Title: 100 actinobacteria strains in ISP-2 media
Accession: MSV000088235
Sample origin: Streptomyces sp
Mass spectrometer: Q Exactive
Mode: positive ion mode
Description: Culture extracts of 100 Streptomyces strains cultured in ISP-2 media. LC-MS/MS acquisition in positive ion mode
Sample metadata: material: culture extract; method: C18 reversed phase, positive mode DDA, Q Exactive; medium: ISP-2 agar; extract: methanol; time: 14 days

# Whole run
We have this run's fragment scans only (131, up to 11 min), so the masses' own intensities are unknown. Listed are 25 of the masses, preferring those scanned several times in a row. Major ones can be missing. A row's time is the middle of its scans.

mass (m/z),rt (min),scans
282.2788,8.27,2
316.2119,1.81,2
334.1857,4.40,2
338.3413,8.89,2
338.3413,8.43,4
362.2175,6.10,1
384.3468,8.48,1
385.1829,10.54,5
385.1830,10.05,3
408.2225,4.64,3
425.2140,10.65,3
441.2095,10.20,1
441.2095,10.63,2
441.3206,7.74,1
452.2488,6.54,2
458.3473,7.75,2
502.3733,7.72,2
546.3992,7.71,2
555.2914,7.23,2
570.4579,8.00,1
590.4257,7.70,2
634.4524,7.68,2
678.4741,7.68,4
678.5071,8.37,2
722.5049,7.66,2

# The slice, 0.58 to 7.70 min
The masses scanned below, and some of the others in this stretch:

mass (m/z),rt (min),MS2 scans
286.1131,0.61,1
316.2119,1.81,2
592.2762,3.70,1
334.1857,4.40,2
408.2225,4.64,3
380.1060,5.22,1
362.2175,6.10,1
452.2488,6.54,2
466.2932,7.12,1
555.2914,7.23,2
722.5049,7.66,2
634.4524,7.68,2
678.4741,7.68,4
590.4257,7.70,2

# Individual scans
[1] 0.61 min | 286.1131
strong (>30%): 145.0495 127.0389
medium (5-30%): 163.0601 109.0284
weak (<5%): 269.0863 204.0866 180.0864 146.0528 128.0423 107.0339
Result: Ion C9H20NO9+, likely [M+NH4]+ of C9H16O9; structure open. (p = 0.99).
Peak formulas, by exact mass: 107.0339 = C3H7O4+; 109.0284 = C6H5O2+; 127.0389 = C6H7O3+; 145.0495 = C6H9O4+; 163.0601 = C6H11O5+

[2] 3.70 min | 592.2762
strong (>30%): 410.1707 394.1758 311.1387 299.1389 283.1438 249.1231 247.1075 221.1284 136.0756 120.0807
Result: Ion C31H38N5O7+, likely [M+NH4]+ of C31H34N4O7; structure open. (p = 0.99). Likely class: Carboxylic acids and derivatives.
Peak formulas, by exact mass: 120.0807 = C8H10N+; 136.0756 = C8H10NO+; 221.1284 = C12H17N2O2+; 247.1075 = C13H15N2O3+; 249.1231 = C13H17N2O3+; 283.1438 = C17H19N2O2+; 299.1389 = C17H19N2O3+; 311.1387 = C18H19N2O3+; 394.1758 = C22H24N3O4+; 410.1707 = C22H24N3O5+
Ranked candidates for C31H34N4O7 [M+NH4]+: CC(O)C1NC(=O)C(Cc2ccccc2)NC(=O)C(Cc2ccc(O)cc2)NC(=O)C(Cc2ccc(O)cc2)NC1=O (in silico): 9%; CC(O)C1NC(=O)C(Cc2ccc(O)cc2)NC(=O)C(Cc2ccc(O)cc2)NC(=O)C(Cc2ccccc2)NC1=O (in silico): 8%; not listed: 83%

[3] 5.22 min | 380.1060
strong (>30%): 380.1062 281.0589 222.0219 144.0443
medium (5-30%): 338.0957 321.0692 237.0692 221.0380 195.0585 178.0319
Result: Ion C20H18N3O3S+, likely [M+H]+ of C20H17N3O3S; structure open. (p = 0.93).
Peak formulas, by exact mass: 144.0443 = C9H6NO+; 178.0319 = C9H8NOS+; 195.0585 = C9H11N2OS+; 222.0219 = C10H8NO3S+; 321.0692 = C18H13N2O2S+ loss of C2H5NO; 338.0957 = C18H16N3O2S+ loss of C2H2O; 380.1062 = precursor

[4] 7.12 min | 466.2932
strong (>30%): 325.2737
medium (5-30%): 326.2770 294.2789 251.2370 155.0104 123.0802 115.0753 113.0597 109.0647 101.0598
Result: Lipid: LPE 17:1 (C22H44NO7P, [M+H]+).
Peak formulas, by exact mass: 101.0598 = C5H9O2+; 109.0647 = C7H9O+; 113.0597 = C6H9O2+; 115.0753 = C6H11O2+; 155.0104 = C3H8O5P+; 251.2370 = C17H31O+; 294.2789 = C19H36NO+; 325.2737 = C20H37O3+

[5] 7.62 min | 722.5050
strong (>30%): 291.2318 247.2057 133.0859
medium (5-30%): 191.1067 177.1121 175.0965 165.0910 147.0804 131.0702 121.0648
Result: The ion is C37H72NO12+. (p = 0.99).
Peak formulas, by exact mass: 121.0648 = C8H9O+; 131.0702 = C6H11O3+; 133.0859 = C6H13O3+; 147.0804 = C10H11O+; 165.0910 = C10H13O2+; 175.0965 = C8H15O4+; 177.1121 = C8H17O4+; 191.1067 = C12H15O2+; 247.2057 = C17H27O+; 291.2318 = C19H31O2+

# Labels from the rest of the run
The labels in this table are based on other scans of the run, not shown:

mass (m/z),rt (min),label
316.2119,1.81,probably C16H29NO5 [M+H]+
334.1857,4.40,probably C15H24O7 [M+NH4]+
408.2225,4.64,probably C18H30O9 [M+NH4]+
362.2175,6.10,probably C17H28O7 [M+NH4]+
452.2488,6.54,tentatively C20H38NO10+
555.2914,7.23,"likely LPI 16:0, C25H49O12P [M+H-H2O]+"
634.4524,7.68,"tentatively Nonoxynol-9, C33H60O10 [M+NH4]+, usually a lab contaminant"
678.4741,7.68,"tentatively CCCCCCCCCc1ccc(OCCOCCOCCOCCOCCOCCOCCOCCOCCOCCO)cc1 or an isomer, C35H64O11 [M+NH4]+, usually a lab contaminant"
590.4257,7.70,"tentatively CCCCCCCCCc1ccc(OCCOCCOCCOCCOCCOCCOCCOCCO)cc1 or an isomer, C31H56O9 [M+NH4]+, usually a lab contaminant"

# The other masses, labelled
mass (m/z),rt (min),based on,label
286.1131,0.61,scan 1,probably C9H16O9 [M+NH4]+
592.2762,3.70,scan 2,probably C31H34N4O7 [M+NH4]+
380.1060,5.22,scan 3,probably C20H17N3O3S [M+H]+
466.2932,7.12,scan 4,"LPE 17:1, C22H44NO7P [M+H]+"
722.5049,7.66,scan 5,C37H72NO12+